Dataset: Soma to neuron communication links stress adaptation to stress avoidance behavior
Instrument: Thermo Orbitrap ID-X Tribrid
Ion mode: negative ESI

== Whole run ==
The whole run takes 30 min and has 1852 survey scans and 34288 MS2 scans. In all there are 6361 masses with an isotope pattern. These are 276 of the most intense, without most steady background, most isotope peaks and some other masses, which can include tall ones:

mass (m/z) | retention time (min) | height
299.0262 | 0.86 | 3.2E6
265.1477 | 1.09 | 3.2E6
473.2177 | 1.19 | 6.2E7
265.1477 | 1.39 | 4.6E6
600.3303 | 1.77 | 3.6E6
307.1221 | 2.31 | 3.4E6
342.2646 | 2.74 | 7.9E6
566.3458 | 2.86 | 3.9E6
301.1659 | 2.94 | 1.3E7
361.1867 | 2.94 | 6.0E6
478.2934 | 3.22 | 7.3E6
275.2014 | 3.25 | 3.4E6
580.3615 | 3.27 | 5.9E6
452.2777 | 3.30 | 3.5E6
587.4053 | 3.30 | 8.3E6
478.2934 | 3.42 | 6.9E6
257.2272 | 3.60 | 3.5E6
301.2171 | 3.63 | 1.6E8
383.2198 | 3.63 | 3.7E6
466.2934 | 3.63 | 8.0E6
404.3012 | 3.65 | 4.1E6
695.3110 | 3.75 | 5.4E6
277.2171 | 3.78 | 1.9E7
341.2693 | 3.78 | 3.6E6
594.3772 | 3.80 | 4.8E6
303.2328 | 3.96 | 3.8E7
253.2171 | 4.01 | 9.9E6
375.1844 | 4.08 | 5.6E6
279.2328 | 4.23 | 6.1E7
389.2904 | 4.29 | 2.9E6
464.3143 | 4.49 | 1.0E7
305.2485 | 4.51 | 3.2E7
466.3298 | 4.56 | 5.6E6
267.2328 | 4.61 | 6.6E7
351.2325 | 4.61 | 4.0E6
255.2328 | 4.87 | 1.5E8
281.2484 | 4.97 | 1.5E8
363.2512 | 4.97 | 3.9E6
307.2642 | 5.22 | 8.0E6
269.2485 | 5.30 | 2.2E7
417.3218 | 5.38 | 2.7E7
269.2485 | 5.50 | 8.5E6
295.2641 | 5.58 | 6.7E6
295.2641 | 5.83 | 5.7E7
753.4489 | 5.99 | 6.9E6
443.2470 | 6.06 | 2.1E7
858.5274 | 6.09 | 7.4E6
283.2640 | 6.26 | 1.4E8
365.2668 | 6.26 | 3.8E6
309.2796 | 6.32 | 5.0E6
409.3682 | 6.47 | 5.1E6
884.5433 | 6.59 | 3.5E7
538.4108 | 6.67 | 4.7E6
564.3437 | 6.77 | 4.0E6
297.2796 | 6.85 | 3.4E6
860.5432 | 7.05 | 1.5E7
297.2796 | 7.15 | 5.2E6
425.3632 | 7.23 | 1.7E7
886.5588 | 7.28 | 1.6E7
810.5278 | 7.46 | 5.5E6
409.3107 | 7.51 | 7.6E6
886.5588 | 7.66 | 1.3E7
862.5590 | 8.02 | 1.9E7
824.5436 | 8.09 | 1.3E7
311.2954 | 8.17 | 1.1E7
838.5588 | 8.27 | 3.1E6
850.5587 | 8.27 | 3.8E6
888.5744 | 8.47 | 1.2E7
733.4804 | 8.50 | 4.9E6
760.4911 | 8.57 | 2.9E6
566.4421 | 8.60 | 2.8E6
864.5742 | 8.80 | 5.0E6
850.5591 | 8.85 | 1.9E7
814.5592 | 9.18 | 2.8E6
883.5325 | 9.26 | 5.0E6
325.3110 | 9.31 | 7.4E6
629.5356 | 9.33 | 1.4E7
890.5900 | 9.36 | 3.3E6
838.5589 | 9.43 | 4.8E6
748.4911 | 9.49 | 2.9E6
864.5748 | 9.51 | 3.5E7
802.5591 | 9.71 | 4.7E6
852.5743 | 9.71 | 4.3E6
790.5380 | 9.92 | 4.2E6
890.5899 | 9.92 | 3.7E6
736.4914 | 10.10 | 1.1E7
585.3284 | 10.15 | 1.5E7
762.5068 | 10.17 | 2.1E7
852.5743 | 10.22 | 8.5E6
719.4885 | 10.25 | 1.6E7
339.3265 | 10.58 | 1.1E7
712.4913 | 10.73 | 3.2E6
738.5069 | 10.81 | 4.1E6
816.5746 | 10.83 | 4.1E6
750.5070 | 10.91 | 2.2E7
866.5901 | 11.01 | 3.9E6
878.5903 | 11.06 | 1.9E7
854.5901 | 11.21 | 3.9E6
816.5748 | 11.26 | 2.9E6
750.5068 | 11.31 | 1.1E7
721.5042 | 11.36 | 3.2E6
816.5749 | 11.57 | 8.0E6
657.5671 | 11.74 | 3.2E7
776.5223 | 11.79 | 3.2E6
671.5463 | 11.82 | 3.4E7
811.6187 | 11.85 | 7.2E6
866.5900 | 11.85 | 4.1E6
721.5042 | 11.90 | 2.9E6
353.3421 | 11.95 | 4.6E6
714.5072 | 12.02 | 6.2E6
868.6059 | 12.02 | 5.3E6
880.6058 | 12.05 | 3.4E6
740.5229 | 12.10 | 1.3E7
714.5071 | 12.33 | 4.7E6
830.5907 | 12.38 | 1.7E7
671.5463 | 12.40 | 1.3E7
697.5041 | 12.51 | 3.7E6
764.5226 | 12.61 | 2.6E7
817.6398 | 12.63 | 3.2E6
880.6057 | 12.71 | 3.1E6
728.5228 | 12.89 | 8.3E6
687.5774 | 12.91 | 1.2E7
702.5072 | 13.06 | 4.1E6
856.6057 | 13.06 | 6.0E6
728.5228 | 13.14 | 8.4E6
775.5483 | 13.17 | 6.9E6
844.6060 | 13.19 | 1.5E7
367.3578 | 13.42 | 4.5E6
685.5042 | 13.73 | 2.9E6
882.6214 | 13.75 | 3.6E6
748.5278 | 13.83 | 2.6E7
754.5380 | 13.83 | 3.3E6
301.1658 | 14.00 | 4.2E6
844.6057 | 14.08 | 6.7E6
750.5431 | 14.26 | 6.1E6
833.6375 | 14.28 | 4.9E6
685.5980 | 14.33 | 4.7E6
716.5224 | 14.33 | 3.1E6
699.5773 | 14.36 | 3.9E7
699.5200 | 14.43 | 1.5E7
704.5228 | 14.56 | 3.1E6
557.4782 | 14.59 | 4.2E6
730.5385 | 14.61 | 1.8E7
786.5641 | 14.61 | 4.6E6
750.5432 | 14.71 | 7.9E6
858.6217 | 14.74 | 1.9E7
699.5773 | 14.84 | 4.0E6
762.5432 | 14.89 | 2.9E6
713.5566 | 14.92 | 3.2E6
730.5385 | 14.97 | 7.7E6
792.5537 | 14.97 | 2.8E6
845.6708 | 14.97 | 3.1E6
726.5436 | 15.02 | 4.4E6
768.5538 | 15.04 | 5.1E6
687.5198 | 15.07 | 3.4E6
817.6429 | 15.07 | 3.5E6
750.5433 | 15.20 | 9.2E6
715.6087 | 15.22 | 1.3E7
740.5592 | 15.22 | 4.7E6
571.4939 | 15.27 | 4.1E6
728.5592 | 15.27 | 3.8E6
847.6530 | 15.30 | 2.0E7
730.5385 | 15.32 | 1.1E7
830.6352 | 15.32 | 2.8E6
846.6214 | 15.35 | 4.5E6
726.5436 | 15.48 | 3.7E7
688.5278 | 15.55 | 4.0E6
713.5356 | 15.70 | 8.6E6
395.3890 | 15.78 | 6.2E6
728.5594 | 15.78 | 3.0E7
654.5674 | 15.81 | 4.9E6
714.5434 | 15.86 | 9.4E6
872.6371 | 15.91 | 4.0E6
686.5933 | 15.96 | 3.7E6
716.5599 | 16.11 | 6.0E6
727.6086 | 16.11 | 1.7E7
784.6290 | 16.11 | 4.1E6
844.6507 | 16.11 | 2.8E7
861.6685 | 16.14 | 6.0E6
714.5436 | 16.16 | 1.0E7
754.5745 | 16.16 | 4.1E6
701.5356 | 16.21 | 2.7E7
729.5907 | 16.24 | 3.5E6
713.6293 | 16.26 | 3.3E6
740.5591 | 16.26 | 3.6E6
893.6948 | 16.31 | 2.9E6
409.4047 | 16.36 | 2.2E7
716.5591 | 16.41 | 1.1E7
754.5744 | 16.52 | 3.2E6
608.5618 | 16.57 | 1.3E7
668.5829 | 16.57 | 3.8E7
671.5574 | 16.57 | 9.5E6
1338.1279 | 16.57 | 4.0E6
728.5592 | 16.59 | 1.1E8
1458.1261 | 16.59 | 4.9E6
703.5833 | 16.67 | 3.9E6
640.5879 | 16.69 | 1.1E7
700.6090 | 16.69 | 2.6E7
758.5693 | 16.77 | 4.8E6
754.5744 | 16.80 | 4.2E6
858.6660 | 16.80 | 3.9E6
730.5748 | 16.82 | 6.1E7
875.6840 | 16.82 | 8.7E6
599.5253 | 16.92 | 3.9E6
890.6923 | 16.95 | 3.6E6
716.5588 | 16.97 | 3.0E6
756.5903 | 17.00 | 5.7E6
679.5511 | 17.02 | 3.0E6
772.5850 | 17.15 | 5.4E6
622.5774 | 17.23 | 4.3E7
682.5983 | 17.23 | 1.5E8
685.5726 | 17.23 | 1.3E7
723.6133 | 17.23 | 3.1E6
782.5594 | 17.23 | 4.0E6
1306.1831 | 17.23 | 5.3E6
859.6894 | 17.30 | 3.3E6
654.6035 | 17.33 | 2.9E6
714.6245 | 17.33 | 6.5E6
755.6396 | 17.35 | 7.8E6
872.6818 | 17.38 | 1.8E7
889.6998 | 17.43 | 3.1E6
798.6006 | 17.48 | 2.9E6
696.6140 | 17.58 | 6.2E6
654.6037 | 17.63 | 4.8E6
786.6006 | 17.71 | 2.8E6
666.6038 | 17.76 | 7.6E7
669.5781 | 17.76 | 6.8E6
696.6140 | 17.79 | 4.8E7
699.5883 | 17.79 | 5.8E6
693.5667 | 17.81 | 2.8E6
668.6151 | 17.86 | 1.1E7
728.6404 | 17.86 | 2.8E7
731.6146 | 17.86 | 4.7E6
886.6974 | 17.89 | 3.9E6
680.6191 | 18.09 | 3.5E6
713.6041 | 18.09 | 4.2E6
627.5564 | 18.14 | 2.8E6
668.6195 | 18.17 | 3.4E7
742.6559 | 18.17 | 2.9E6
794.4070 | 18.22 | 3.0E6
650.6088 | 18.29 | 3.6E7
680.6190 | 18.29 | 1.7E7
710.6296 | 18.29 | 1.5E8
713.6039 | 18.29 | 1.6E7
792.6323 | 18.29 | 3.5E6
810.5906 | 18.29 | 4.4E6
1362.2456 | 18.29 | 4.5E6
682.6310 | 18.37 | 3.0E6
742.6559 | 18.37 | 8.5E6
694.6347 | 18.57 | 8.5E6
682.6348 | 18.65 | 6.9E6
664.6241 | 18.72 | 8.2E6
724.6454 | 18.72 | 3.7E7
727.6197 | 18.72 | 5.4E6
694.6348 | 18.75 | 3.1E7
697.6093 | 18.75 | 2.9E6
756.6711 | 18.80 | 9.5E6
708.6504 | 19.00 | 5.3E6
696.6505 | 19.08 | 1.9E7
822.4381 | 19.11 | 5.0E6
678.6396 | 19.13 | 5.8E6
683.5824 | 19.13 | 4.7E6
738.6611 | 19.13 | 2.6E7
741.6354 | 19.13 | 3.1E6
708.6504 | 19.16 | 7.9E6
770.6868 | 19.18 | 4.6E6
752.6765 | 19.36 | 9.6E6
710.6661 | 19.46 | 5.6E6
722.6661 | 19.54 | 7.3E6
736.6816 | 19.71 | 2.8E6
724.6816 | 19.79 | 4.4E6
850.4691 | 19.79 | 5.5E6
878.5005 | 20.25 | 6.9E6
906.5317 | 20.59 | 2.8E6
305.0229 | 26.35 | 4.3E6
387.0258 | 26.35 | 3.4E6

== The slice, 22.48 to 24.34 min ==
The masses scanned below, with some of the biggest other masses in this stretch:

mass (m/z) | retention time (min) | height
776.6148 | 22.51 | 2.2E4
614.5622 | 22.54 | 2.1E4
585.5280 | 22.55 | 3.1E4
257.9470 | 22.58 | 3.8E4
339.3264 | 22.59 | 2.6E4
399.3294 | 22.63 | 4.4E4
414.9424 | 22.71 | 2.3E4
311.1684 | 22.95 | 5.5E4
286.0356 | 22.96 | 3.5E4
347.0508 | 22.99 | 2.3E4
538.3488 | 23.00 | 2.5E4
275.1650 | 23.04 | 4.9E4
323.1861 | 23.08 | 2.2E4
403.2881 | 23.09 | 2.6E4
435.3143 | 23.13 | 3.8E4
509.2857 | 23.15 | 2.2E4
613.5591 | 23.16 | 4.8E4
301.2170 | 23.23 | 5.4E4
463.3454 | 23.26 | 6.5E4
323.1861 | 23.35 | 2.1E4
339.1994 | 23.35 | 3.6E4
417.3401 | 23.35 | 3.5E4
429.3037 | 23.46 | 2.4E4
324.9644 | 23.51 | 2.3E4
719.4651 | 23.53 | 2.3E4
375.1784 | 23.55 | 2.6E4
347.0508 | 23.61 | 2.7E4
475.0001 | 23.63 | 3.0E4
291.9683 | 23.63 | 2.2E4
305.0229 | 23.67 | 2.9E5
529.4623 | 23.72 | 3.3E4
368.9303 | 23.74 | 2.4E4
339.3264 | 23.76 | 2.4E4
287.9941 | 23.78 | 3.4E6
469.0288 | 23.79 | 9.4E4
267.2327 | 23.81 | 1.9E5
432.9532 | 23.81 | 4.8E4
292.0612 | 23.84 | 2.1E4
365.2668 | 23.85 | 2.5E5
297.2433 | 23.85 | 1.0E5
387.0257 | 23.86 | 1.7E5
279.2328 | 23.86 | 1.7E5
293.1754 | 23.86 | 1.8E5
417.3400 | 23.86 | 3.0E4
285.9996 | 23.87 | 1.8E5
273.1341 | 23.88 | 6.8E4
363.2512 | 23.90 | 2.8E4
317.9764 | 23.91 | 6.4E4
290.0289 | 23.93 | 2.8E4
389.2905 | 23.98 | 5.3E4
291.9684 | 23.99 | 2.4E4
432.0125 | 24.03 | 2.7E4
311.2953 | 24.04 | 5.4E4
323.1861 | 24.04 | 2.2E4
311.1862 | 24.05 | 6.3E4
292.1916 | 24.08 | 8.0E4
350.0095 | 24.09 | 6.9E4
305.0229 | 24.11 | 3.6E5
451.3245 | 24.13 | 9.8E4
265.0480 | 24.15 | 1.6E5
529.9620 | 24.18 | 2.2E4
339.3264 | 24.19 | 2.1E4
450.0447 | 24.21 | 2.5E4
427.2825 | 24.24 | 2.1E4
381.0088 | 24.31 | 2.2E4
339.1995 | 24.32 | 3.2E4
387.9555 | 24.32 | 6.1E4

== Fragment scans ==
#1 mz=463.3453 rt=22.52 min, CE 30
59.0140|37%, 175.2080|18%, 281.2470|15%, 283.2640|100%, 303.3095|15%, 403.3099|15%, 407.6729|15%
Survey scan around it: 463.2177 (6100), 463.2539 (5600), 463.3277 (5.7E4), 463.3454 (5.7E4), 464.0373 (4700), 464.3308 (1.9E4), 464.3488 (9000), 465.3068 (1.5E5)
Formula candidates: C25H51O5S-, score 0.17; C27H48N2O2P-, score 0.08. The spectrum may be mixed.

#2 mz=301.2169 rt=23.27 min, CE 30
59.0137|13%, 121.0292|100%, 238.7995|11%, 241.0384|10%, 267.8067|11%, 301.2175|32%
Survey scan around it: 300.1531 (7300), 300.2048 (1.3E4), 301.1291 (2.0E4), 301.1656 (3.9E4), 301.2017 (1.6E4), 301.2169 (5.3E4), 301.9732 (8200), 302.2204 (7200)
Composition C20H29O2-; not identified further.
Peak assignments: 301.2175: C20H29O2- precursor; 121.0292: C7H5O2-; 59.0137: C2H3O2-

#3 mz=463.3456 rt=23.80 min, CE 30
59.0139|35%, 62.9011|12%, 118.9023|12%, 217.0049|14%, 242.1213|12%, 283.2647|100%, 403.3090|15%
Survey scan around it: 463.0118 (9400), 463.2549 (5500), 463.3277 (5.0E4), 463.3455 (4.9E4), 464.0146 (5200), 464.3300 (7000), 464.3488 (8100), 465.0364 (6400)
Formula candidates: C25H51O5S-, score 0.27. The spectrum may be mixed.

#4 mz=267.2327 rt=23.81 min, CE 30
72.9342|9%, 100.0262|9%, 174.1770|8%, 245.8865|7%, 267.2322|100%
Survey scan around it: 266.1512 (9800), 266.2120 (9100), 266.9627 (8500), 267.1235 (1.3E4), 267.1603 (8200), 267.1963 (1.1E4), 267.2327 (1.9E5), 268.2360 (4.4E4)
Tentative composition C17H31O2-. A better scan would help confirm this.

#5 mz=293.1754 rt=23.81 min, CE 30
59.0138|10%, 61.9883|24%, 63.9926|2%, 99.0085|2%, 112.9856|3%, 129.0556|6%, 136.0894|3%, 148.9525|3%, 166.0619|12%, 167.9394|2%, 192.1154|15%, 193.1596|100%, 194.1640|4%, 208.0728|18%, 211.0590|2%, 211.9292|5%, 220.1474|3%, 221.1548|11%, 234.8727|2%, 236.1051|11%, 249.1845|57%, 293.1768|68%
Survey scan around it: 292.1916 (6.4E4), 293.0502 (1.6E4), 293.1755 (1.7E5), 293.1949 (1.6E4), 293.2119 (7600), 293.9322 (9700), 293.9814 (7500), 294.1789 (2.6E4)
Composition C17H25O4-; not identified further. A better scan would help confirm this.
Peak assignments: 293.1768: C17H25O4- precursor; 236.1051: C13H16O4-•; 221.1548: C14H21O2- loss of C3H4O2; 193.1596: C13H21O-; 192.1154: C12H16O2-•; 129.0556: C6H9O3-; 59.0138: C2H3O2-

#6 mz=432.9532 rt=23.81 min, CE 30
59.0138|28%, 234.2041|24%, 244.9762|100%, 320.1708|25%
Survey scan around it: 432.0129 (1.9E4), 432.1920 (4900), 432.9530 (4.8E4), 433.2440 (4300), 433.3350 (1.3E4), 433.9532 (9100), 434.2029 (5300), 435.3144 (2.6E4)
Likely inorganic or metal-containing ion. A better scan would help confirm this.

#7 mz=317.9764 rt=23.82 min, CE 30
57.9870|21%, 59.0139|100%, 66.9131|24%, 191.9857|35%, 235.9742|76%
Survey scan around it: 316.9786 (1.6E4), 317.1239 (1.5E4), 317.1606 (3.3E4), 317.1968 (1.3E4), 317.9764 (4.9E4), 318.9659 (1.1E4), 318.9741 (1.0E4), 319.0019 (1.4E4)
Likely salt cluster ion: C6H11NO8PNaK-. A better scan would help confirm this.

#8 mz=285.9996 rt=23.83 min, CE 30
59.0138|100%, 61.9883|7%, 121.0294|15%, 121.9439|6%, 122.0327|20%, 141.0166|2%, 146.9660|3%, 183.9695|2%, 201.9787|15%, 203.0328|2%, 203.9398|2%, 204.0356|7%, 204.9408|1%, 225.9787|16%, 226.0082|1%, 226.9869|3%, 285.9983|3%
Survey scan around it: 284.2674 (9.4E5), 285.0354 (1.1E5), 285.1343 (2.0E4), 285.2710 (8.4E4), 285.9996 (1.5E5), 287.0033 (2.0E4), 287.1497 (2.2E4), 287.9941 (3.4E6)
Formula candidates: C6H10ClN3O6P-, score 0.23; C7H10Cl2N3O5-, score 0.21. Neutral losses: C2H4O2 to 225.9787.

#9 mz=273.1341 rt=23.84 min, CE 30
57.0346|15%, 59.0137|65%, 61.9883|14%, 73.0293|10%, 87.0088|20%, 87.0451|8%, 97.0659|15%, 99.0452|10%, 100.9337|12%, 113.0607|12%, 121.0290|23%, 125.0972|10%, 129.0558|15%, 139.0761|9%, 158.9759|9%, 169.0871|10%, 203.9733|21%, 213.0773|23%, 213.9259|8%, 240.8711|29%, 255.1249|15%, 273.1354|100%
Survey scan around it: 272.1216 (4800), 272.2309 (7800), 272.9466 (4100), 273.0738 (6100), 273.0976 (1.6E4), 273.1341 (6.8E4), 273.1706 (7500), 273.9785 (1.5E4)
Tentative composition C13H21O6-.
Peak assignments: 273.1354: C13H21O6- precursor; 213.0773: C10H13O5- loss of C3H8O; 169.0871: C9H13O3-; 139.0761: C8H11O2-; 129.0558: C6H9O3-; 125.0972: C8H13O-; 121.0290: C7H5O2-; 113.0607: C6H9O2-; 99.0452: C5H7O2-; 97.0659: C6H9O-; 87.0451: C4H7O2-; 87.0088: C3H3O3-; 73.0293: C3H5O2-; 59.0137: C2H3O2-; 57.0346: C3H5O-

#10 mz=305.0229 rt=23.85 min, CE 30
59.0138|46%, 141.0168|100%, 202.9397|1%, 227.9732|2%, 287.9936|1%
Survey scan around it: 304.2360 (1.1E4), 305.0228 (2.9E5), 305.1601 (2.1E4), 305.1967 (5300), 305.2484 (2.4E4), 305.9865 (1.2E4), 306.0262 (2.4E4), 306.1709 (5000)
Likely salt cluster ion: C8H12O8Na3-.

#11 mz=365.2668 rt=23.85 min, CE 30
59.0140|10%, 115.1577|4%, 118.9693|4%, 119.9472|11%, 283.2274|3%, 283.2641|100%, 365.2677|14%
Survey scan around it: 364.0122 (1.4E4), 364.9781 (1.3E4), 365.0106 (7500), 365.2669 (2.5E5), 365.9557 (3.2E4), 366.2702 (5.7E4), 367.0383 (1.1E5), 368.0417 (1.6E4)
Tentative composition C20H38NaO4-. This ion alone may not settle the call.
Peak assignments: 365.2677: C20H38NaO4- precursor; 283.2641: C18H35O2- loss of C2H3NaO2; 59.0140: C2H3O2-

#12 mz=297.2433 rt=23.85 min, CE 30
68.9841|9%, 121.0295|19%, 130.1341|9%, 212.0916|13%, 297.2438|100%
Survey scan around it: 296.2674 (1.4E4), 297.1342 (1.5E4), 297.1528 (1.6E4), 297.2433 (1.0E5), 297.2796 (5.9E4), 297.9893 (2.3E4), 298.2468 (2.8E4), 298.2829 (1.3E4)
Composition C18H33O3-; not identified further. A better scan would help confirm this. The spectrum may be mixed.

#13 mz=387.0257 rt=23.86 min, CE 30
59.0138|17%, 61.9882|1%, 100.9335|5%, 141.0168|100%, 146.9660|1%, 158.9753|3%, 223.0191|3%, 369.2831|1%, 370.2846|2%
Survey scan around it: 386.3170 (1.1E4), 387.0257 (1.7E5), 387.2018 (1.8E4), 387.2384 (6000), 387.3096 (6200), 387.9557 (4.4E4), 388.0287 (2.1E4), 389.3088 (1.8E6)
Likely salt cluster ion: C10H15O10Na4-.

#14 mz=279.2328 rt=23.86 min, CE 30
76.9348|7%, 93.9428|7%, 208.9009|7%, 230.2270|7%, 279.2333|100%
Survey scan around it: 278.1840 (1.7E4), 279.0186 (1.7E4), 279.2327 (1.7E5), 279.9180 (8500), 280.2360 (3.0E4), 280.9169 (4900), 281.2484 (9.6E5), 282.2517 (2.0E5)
Composition C18H31O2-; not identified further. A better scan would help confirm this.

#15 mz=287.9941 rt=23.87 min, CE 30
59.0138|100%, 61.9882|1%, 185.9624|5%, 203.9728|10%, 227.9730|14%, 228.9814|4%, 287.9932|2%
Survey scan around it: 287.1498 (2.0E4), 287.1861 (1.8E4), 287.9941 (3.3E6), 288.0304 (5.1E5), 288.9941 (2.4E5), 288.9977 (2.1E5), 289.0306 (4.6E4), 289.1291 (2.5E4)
Formula candidates: C8H8N3O5P2-, score 0.68; C6H11NO8PS-, score 0.23. If right, neutral C8H9N3O5P2, [M-H]-. Assuming C8H8N3O5P2-: assigned product ions: 227.9730 C6H4N3O3P2-, 203.9728 C4H4N3O3P2-, 59.0138 C2H3O2-. Neutral losses: C2H4O2 to 227.9730.

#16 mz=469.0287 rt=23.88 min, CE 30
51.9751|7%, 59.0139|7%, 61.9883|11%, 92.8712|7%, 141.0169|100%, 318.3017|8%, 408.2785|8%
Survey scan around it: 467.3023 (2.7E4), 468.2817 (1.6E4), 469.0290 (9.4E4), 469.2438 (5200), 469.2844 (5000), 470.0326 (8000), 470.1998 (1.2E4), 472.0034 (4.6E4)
Likely salt cluster ion: C12H18O12Na5-. A better scan would help confirm this.

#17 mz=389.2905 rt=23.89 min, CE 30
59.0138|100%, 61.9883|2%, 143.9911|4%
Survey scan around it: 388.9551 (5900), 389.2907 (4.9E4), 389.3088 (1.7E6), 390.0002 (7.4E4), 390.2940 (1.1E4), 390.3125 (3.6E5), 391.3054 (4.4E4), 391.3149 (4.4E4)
Composition C21H41O6-; not identified further.
Peak assignments: 59.0138: C2H3O2-

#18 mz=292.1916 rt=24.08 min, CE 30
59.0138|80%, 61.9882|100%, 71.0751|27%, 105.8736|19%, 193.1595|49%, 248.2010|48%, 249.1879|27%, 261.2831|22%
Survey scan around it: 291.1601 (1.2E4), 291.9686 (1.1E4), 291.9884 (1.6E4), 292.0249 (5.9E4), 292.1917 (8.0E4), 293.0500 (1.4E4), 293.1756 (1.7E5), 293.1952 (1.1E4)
Tentative composition C17H26NO3-. This ion alone may not settle the call. The spectrum may be mixed.
Peak assignments: 248.2010: C16H26NO- loss of CO2; 193.1595: C13H21O- loss of C4H5NO2; 59.0138: C2H3O2-

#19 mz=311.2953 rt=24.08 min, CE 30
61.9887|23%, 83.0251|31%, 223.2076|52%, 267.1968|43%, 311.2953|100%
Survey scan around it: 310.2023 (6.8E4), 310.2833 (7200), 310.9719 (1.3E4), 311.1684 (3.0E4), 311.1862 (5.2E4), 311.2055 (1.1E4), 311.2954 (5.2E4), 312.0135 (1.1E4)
Composition C20H39O2-; not identified further. The spectrum may be mixed.

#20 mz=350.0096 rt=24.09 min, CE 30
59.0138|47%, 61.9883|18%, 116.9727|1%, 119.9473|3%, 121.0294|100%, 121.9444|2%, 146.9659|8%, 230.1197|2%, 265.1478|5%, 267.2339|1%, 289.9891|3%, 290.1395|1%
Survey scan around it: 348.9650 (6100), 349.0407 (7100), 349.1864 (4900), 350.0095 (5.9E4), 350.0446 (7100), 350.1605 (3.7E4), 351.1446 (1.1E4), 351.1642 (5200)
Formula candidates: C15H10Cl2N3O3-, score 0.32.

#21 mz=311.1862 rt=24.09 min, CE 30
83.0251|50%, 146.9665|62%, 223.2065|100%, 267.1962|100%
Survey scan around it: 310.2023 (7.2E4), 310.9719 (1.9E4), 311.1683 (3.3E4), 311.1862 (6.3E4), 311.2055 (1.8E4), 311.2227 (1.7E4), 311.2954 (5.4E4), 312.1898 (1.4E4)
[M-H]- of C17H28O5; best candidate, uncertain: COC(C)(C)CCCC(C)CC=C(C(=O)O)C(C)=CC(=O)O. The spectrum may be mixed.
Peak assignments: 267.1962: C16H27O3- loss of CO2; 223.2065: C15H27O- loss of C2O4
Candidates for C17H28O5 [M-H]-, with the chance of each: COC(C)(C)CCCC(C)CC=C(C(=O)O)C(C)=CC(=O)O 0.52; 5-oxo-2-(1-oxododecan-2-yl)oxolane-2-carboxylic acid, CCCCCCCCCCC(C=O)C1(C(=O)O)CCC(=O)O1 0.06; other 0.42

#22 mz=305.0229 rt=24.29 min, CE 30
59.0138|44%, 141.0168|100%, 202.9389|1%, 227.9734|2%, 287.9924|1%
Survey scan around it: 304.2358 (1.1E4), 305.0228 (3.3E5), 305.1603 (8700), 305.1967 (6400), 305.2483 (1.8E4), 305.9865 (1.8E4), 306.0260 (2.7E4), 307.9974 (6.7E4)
Likely salt cluster ion: C8H12O8Na3-.

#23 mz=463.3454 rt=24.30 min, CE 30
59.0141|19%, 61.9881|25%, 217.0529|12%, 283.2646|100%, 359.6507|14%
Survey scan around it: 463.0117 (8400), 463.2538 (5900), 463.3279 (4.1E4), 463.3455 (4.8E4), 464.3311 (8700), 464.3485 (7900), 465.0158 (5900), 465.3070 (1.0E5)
Formula candidates: C25H51O5S-, score 0.18; C27H48N2O2P-, score 0.16. The spectrum may be mixed.

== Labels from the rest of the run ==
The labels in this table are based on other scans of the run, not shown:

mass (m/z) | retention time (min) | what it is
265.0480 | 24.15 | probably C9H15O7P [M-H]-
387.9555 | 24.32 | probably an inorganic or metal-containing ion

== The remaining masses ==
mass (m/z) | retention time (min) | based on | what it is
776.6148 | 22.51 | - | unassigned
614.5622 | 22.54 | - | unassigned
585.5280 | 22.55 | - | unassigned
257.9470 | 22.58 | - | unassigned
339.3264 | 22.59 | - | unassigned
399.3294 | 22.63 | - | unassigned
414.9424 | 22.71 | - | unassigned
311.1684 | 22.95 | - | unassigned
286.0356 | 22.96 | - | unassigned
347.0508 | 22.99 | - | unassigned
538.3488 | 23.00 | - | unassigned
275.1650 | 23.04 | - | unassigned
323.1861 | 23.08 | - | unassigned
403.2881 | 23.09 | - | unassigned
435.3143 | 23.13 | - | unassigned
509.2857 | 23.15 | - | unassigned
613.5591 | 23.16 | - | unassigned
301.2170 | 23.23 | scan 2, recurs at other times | C20H29O2- (perhaps background, or a peak's tail)
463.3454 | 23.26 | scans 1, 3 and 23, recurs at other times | unassigned (perhaps background, or a peak's tail)
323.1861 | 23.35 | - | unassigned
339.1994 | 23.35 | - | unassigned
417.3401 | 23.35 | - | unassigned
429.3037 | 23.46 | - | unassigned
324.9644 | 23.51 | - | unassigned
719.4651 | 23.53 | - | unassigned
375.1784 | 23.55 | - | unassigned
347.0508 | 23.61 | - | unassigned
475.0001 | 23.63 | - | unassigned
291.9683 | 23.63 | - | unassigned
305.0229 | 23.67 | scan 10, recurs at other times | probably a salt cluster ion (perhaps background, or a peak's tail)
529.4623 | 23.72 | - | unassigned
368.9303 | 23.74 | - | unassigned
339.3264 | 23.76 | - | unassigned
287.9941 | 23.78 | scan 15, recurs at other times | unassigned (perhaps background, or a peak's tail)
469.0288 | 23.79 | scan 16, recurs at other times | probably a salt cluster ion (perhaps background, or a peak's tail)
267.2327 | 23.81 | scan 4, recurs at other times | tentatively C17H31O2- (perhaps background, or a peak's tail)
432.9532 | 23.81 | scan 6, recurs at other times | probably an inorganic or metal-containing ion (perhaps background, or a peak's tail)
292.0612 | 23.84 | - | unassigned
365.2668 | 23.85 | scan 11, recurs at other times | tentatively C20H38NaO4- (perhaps background, or a peak's tail)
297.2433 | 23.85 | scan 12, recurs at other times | probably C18H33O3- (the spectrum may be mixed) (perhaps background, or a peak's tail)
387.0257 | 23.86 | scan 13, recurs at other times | probably a salt cluster ion (perhaps background, or a peak's tail)
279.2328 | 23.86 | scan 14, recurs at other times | probably C18H31O2- (perhaps background, or a peak's tail)
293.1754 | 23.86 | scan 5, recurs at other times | probably C17H25O4- (perhaps background, or a peak's tail)
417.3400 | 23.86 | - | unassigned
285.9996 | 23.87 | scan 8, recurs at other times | unassigned (perhaps background, or a peak's tail)
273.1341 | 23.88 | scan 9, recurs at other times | tentatively C13H21O6- (perhaps background, or a peak's tail)
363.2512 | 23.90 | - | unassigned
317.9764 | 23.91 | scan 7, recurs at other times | probably a salt cluster ion (perhaps background, or a peak's tail)
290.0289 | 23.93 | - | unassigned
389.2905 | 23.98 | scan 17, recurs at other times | C21H41O6- (perhaps background, or a peak's tail)
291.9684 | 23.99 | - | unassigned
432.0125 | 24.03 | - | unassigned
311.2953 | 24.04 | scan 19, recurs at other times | probably C20H39O2- (the spectrum may be mixed) (perhaps background, or a peak's tail)
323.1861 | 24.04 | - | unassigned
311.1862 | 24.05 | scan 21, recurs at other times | tentatively COC(C)(C)CCCC(C)CC=C(C(=O)O)C(C)=CC(=O)O, C17H28O5 [M-H]- (the spectrum may be mixed) (perhaps background, or a peak's tail)
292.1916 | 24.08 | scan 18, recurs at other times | tentatively C17H26NO3- (the spectrum may be mixed) (perhaps background, or a peak's tail)
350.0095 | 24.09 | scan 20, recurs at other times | unassigned (perhaps background, or a peak's tail)
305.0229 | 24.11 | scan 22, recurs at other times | probably a salt cluster ion (perhaps background, or a peak's tail)
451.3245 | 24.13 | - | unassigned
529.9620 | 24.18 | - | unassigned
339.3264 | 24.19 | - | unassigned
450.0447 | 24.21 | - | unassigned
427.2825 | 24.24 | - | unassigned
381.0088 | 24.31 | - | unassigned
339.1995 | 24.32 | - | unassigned